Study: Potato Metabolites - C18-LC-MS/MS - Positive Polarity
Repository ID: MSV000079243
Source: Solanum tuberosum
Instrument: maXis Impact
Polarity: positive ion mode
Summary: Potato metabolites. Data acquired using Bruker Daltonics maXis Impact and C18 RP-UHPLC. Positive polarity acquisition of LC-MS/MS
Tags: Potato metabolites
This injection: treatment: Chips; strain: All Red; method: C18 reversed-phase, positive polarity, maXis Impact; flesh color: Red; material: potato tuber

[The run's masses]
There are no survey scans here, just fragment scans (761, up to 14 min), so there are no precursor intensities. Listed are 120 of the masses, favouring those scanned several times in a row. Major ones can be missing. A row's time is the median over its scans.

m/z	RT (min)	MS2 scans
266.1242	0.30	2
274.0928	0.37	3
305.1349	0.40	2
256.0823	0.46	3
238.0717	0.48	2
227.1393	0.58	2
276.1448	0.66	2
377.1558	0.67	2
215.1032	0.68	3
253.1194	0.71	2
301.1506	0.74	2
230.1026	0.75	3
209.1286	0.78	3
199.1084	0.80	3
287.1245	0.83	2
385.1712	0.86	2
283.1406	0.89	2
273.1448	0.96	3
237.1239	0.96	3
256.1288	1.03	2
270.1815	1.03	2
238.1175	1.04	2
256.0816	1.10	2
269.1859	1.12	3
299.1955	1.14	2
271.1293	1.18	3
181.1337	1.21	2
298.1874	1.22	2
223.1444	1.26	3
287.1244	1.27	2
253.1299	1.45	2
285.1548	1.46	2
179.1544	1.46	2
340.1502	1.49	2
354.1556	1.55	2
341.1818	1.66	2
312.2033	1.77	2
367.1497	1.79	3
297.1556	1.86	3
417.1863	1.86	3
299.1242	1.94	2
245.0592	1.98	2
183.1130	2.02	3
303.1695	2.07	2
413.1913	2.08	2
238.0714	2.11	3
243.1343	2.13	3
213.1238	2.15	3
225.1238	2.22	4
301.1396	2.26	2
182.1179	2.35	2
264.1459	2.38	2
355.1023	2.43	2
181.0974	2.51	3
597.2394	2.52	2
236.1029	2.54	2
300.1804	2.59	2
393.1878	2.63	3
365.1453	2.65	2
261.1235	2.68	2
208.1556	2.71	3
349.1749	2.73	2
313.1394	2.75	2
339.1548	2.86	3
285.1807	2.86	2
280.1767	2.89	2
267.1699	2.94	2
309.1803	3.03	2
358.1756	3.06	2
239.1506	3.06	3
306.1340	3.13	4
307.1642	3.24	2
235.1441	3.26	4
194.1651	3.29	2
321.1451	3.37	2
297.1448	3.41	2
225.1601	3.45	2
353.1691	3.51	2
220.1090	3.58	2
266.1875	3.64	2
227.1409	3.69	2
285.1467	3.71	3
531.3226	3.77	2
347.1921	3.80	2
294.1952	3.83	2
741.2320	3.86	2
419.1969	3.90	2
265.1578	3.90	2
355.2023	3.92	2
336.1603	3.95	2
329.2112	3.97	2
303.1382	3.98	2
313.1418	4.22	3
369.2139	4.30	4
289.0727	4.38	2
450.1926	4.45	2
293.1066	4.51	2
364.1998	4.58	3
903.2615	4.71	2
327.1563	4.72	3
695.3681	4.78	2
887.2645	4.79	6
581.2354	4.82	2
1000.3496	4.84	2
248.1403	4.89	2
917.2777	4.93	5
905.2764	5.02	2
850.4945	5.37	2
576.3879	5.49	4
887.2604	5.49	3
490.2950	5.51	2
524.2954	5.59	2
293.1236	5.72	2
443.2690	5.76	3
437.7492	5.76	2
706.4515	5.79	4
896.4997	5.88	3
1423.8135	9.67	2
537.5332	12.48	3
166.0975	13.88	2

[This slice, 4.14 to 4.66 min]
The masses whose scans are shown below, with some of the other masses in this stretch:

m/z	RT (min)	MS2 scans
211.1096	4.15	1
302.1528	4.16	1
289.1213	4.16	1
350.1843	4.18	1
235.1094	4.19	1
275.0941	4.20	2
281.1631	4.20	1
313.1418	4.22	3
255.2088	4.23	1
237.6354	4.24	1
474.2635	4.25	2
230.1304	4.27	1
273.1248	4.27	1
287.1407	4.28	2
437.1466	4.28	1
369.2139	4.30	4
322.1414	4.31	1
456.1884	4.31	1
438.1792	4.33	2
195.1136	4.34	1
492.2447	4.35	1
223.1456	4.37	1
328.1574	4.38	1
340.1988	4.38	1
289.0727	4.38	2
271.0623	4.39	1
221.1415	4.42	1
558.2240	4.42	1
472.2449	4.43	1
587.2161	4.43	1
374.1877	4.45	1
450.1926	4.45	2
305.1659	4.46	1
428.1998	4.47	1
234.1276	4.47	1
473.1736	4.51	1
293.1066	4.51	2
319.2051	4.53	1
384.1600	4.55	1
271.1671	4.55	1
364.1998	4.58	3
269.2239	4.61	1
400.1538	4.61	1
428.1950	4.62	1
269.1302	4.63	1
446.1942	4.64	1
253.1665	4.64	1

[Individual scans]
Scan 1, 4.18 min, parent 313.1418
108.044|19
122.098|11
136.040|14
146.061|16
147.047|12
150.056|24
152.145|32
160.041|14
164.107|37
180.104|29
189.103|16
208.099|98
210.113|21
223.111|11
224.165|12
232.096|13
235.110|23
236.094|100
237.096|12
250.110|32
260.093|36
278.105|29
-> Neutral losses: H2O + NH3 to 278.105. No confident formula. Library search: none.

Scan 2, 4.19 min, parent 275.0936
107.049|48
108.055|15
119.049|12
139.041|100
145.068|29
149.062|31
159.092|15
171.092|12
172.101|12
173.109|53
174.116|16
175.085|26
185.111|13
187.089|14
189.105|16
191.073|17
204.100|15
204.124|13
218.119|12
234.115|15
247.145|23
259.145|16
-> No confident formula. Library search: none.

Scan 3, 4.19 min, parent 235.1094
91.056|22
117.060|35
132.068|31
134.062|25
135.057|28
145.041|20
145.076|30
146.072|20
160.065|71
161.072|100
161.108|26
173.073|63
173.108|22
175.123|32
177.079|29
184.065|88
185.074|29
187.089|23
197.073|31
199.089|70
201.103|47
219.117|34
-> Neutral losses: 2 H2O to 199.089, C2H2O3 to 161.108. No confident formula. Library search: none.

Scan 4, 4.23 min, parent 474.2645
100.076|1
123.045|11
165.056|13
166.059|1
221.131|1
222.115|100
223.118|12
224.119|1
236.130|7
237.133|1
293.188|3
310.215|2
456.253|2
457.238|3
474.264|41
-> Likely Di-dihydrocaffeoyl spermidine, O=C(CCc1ccc(O)c(O)c1)NCCCCNCCCNC(=O)CCc1ccc(O)c(O)c1 (C25H35N3O6, [M+H]+).
Structure candidates for C25H35N3O6 [M+H]+, most likely first:
- Di-dihydrocaffeoyl spermidine, O=C(CCc1ccc(O)c(O)c1)NCCCCNCCCNC(=O)CCc1ccc(O)c(O)c1, p=0.81
- NCCCCN(CCCNC(=O)CCc1ccc(O)c(O)c1)C(=O)CCc1ccc(O)c(O)c1, p=0.06
- NCCCNCCCCN(C(=O)CCc1ccc(O)c(O)c1)C(=O)CCc1ccc(O)c(O)c1, p=0.03
- NCCCN(CCCCNC(=O)CCc1ccc(O)c(O)c1)C(=O)CCc1ccc(O)c(O)c1, p=0.03
- something else, p=0.07
Peak formulas, by exact mass:
- 474.264: precursor
- 222.115: C15H14N2+•
- 165.056: C12H7N+•
- 123.045: C7H7O2+ (*Cc1ccc(O)c(O)c1)

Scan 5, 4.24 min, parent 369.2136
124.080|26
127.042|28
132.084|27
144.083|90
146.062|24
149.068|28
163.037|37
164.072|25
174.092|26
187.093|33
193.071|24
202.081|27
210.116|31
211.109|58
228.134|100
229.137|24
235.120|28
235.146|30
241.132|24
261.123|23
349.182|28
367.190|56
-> No confident formula. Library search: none.

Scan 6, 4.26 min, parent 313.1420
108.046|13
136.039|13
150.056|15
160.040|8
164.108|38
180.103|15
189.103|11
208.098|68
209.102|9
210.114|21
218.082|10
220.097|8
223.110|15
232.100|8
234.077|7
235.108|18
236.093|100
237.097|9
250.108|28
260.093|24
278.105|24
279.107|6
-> Likely formula C14H20N2O6 ([M+H]+, ion C14H21N2O6+).
Peak formulas, by exact mass:
- 260.093: C14H14NO4+ (loss of 2 H2O + NH3)
- 250.108: C13H16NO4+ (loss of CH5NO2)
- 236.093: C12H14NO4+ (loss of C2H7NO2)
- 235.108: C12H15N2O3+ (loss of C2H6O3)
- 234.077: C12H12NO4+
- 220.097: C12H14NO3+ (loss of C2H7NO3)
- 218.082: C12H12NO3+
- 210.114: C11H16NO3+
- 189.103: C11H13N2O+
- 164.108: C10H14NO+
- 160.040: C9H6NO2+
- 150.056: C8H8NO2+
- 136.039: C7H6NO2+

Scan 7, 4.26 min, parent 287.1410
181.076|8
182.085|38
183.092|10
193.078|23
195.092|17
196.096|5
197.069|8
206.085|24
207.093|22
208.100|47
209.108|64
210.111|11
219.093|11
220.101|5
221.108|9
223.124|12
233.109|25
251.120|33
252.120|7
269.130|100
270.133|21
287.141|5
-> Likely formula C16H18N2O3 ([M+H]+, ion C16H19N2O3+). Class: Harmala alkaloids.
Structure candidates for C16H18N2O3 [M+H]+, most likely first:
- 5-(9H-pyrido[3,4-b]indol-1-yl)pentane-1,2,5-triol, OCC(O)CCC(O)c1nccc2c1[nH]c1ccccc12 (in silico), p=0.07
- CC(C(O)CO)C(O)c1nccc2c1[nH]c1ccccc12 (in silico), p=0.05
- OCC(O)C(O)CCc1nccc2c1[nH]c1ccccc12 (in silico), p=0.03
- something else, p=0.85
Peak formulas, by exact mass:
- 287.141: precursor
- 269.130: C16H17N2O2+ (loss of H2O)
- 251.120: C16H15N2O+ (loss of 2 H2O)
- 223.124: C15H15N2+ (loss of CH2O2 + H2O)
- 221.108: C15H13N2+
- 219.093: C15H11N2+
- 209.108: C14H13N2+ (loss of C2H6O3)
- 208.100: C14H12N2+•
- 207.093: C14H11N2+
- 206.085: C14H10N2+•
- 195.092: C13H11N2+ (loss of C3H8O3)
- 183.092: C12H11N2+
- 182.085: C12H10N2+•
- 181.076: C12H9N2+

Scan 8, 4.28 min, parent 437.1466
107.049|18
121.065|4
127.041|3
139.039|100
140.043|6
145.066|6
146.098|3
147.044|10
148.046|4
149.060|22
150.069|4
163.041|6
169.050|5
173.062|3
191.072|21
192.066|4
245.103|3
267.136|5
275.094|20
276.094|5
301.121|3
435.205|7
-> Level 3: C21H24O10 | [M+H]+ | OCC1OC(Oc2cc(O)c3c(c2)OC(c2ccc(O)cc2)C(O)C3)C(O)C(O)C1O or isomer. (Phenylpropanoids and polyketides / Flavonoids).
Peak formulas, by exact mass:
- 169.050: C8H9O4+
- 149.060: C9H9O2+
- 147.044: C9H7O2+
- 145.066: C10H9O+
- 139.039: C7H7O3+
- 121.065: C8H9O+
- 107.049: C7H7O+

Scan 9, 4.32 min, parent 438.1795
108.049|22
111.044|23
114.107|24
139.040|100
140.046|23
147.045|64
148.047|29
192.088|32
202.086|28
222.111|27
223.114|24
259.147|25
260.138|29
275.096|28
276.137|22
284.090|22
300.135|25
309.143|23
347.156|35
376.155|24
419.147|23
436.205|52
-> Tentative composition C21H28NO9+. This scan alone may not settle the call.
Peak formulas, by exact mass:
- 347.156: C15H25NO8+•
- 300.135: C18H20O4+•
- 284.090: C13H16O7+•
- 276.137: C19H18NO+
- 275.096: C18H13NO2+•
- 259.147: C20H19+
- 222.111: C12H16NO3+
- 202.086: C12H12NO2+
- 147.045: C9H7O2+
- 111.044: C6H7O2+

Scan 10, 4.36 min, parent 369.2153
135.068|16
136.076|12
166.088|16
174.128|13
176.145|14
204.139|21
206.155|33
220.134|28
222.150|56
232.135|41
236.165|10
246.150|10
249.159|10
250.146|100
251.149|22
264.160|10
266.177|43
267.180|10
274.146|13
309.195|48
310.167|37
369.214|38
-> Neutral losses: C2H4O2 to 309.195. By mass alone: 174.128 C12H16N+. No confident formula. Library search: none.

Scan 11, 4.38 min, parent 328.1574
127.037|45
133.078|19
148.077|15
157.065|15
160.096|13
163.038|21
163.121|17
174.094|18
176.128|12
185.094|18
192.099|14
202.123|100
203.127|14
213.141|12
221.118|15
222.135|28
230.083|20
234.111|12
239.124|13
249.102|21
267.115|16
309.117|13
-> No confident formula. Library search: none.

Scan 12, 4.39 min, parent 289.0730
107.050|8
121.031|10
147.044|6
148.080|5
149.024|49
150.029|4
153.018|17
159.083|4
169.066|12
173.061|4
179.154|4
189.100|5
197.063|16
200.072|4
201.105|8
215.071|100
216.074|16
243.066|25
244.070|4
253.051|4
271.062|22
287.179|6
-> [M+H]+ of C15H12O6; a weak lead is Dihydrokaempferol, O=C1c2c(O)cc(O)cc2OC(c2ccc(O)cc2)C1O or something close to it.
Peak formulas, by exact mass:
- 243.066: C14H11O4+ (loss of CH2O2)
- 215.071: C13H11O3+ (loss of C2H2O3)
- 169.066: C12H9O+
- 153.018: C7H5O4+
- 149.024: C8H5O3+
- 147.044: C9H7O2+
- 107.050: C7H7O+

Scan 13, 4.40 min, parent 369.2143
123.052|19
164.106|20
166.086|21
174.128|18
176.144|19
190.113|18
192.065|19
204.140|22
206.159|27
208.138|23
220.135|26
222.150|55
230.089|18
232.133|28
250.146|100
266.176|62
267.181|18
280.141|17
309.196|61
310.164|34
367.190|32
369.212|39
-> By mass alone: 174.128 C12H16N+. No confident formula. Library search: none.

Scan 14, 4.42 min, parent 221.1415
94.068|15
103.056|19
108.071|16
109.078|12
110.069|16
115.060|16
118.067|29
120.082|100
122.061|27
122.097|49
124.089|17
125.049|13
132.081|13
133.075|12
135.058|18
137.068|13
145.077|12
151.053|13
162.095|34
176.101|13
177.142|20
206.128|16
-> By mass alone: 132.081 C9H10N+, 122.097 C8H12N+. No confident formula. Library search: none.

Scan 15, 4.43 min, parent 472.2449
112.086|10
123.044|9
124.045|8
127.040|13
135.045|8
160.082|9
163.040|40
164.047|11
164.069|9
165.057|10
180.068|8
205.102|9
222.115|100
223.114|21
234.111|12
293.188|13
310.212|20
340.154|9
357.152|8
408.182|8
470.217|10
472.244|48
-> Tentatively O=C(C=Cc1ccc(O)c(O)c1)NCCCCNCCCNC(=O)CCc1ccc(O)c(O)c1 (C25H33N3O6, [M+H]+).
Structure candidates for C25H33N3O6 [M+H]+, most likely first:
- O=C(C=Cc1ccc(O)c(O)c1)NCCCCNCCCNC(=O)CCc1ccc(O)c(O)c1, p=0.60
- something else, p=0.40
Peak formulas, by exact mass:
- 472.244: precursor
- 408.182: C24H26NO5+
- 340.154: C20H22NO4+
- 310.212: C16H28N3O3+
- 234.111: C13H16NO3+
- 222.115: C15H14N2+•
- 205.102: C16H13+
- 164.047: C9H8O3+•
- 163.040: C9H7O3+
- 127.040: C6H7O3+
- 123.044: C7H7O2+
- 112.086: C5H10N3+

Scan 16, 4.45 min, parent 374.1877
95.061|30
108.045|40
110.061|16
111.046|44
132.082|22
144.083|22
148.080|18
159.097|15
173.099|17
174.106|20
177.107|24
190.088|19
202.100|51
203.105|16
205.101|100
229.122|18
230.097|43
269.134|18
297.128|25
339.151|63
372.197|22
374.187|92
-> Neutral losses: H2O + NH3 to 339.151. By mass alone: 110.061 C6H8NO+, 108.045 C6H6NO+, 95.061 C5H7N2+. No confident formula. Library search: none.

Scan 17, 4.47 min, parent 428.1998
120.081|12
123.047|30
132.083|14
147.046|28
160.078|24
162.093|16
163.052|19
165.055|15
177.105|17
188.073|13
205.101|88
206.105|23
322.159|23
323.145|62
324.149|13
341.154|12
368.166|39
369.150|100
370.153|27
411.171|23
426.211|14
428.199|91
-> Formula candidates: C23H30N3O3S+ 0.81. If right, neutral C23H29N3O3S, [M+H]+. Under C23H30N3O3S+: fragments: 411.171 C23H27N2O3S+, 369.150 C22H25O3S+, 368.166 C22H26NO2S+, 322.159 C16H24N3O2S+, 188.073 C8H14NO2S+, 177.105 C7H17N2OS+, 165.055 C9H9O3+, 163.052 C5H11N2O2S+, 160.078 C7H14NOS+, 132.083 C6H14NS+, 123.047 C4H11O2S+, 120.081 C8H10N+. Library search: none.

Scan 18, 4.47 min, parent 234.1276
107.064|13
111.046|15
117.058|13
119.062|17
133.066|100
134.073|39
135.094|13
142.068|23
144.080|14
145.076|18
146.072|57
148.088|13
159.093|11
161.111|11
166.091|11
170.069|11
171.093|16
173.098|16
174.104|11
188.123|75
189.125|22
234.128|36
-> Neutral losses: CH2O2 to 188.123. No confident formula. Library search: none.

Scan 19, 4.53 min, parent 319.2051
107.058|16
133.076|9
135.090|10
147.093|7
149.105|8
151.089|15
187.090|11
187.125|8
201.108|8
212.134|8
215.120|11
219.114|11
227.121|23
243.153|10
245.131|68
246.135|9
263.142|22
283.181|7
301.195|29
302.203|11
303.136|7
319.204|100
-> Neutral losses: H2O to 301.195, C4H8 to 263.142. Formula candidates: C15H31N2O3S+ 0.13. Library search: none.

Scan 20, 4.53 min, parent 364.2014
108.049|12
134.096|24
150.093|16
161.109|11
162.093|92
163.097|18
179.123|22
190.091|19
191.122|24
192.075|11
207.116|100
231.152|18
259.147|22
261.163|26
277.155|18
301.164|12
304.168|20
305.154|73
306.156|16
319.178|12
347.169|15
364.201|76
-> Tentative composition C22H26N3O2+.

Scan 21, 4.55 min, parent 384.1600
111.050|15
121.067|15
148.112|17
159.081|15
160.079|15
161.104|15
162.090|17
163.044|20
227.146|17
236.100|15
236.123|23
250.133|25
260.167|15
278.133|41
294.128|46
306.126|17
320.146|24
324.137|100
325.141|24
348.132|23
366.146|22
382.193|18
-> Tentative composition C22H23FNO4+.
Structure candidates for C22H22FNO4 [M+H]+, most likely first:
- COC(=O)Cc1ccc2c(c1)NC(=O)CCCCC(C=O)c1cc(F)cc-2c1, p=0.19
- something else, p=0.81
Peak formulas, by exact mass:
- 324.137: C20H19FNO2+ (loss of C2H4O2)
- 320.146: C21H19FNO+ (loss of CH2O2 + H2O)
- 278.133: C19H17FN+
- 236.100: C17H13F+•
- 162.090: C10H12NO+

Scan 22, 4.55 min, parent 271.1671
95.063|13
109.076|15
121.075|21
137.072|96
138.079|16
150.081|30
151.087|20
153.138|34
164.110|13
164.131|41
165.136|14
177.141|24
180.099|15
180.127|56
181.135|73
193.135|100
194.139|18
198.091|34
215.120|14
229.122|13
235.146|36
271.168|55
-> Neutral losses: 2 H2O to 235.146. By mass alone: 153.138 C9H17N2+, 109.076 C6H9N2+. No confident formula. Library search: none.

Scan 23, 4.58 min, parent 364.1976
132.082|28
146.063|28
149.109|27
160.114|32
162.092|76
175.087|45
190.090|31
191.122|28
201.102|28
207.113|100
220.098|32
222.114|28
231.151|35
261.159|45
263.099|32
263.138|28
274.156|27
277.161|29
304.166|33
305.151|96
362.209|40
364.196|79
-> No confident formula. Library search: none.

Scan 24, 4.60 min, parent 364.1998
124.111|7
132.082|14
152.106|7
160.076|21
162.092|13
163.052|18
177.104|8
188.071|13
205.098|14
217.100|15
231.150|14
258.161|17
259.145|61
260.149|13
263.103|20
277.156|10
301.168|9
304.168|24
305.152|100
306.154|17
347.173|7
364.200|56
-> Tentative composition C19H27FN3O3+.
Peak formulas, by exact mass:
- 364.200: precursor
- 305.152: C16H20FN3O2+•
- 277.156: C15H21N2O3+ (loss of C4H6FN)
- 177.104: C7H14FN2O2+
- 163.052: C5H8FN2O3+
- 152.106: C9H14NO+
- 124.111: C8H14N+

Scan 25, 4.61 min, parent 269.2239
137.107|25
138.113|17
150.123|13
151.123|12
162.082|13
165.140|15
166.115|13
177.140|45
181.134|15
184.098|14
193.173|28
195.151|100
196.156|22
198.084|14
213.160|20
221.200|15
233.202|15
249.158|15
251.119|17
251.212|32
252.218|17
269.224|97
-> Neutral losses: H2O to 251.212, 2 H2O to 233.202. By mass alone: 165.140 C10H17N2+, 151.123 C9H15N2+. No confident formula. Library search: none.

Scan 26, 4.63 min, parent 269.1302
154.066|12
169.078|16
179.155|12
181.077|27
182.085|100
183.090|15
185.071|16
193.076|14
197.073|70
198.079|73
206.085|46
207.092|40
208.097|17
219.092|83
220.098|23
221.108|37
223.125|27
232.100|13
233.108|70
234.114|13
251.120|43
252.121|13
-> [M+H]+ of C16H16N2O2; a weak lead is 5-(9H-pyrido[3,4-b]indol-1-yl)pent-2-ene-1,5-diol, OCC=CCC(O)c1nccc2c1[nH]c1ccccc12 or something close to it. Class: Harmala alkaloids.
Structure candidates for C16H16N2O2 [M+H]+, most likely first:
- 5-(9H-pyrido[3,4-b]indol-1-yl)pent-2-ene-1,5-diol, OCC=CCC(O)c1nccc2c1[nH]c1ccccc12, p=0.40
- [(2R,5S)-5-(9H-pyrido[3,4-b]indol-1-yl)oxolan-2-yl]methanol, OCC1CCC(c2nccc3c2[nH]c2ccccc23)O1, p=0.08
- C=C(CO)CC(O)c1nccc2c1[nH]c1ccccc12 (in silico), p=0.04
- something else, p=0.48
Peak formulas, by exact mass:
- 233.108: C16H13N2+ (loss of 2 H2O)
- 232.100: C16H12N2+•
- 221.108: C15H13N2+ (loss of CH4O2)
- 219.092: C15H11N2+
- 207.092: C14H11N2+ (loss of C2H6O2)
- 206.085: C14H10N2+•
- 198.079: C12H10N2O+•
- 193.076: C13H9N2+ (loss of C3H8O2)
- 185.071: C11H9N2O+ (loss of C5H8O)
- 182.085: C12H10N2+•
- 154.066: C11H8N+

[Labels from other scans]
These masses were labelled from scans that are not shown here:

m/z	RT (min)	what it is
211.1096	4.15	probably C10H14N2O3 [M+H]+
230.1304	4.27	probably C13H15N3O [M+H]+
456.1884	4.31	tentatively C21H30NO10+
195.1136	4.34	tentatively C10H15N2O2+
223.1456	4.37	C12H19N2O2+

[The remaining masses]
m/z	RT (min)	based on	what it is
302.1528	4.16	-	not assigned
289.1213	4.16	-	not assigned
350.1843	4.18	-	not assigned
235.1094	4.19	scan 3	not assigned
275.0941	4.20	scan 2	not assigned
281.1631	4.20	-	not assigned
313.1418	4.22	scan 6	probably C14H20N2O6 [M+H]+
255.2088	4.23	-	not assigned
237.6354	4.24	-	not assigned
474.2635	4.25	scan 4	likely Di-dihydrocaffeoyl spermidine, C25H35N3O6 [M+H]+
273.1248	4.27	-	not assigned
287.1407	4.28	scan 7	probably C16H18N2O3 [M+H]+
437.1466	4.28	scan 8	tentatively OCC1OC(Oc2cc(O)c3c(c2)OC(c2ccc(O)cc2)C(O)C3)C(O)C(O)C1O or an isomer, C21H24O10 [M+H]+
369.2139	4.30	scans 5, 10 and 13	not assigned
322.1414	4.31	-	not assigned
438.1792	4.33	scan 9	tentatively C21H28NO9+
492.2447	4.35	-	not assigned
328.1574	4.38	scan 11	not assigned
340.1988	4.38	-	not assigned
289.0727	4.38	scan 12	tentatively Dihydrokaempferol or an isomer, C15H12O6 [M+H]+
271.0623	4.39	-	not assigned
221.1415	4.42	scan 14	not assigned
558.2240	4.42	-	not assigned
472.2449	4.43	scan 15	tentatively O=C(C=Cc1ccc(O)c(O)c1)NCCCCNCCCNC(=O)CCc1ccc(O)c(O)c1, C25H33N3O6 [M+H]+
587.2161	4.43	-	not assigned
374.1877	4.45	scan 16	not assigned
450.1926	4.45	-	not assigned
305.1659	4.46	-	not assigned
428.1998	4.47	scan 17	not assigned
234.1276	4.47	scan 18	not assigned
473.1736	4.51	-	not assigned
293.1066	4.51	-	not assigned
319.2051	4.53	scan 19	not assigned
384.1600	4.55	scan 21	tentatively C22H23FNO4+
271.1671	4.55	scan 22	not assigned
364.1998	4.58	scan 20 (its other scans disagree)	tentatively C22H26N3O2+
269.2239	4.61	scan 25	not assigned
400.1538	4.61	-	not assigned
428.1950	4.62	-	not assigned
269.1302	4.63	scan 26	tentatively 5-(9H-pyrido[3,4-b]indol-1-yl)pent-2-ene-1,5-diol or an isomer, C16H16N2O2 [M+H]+
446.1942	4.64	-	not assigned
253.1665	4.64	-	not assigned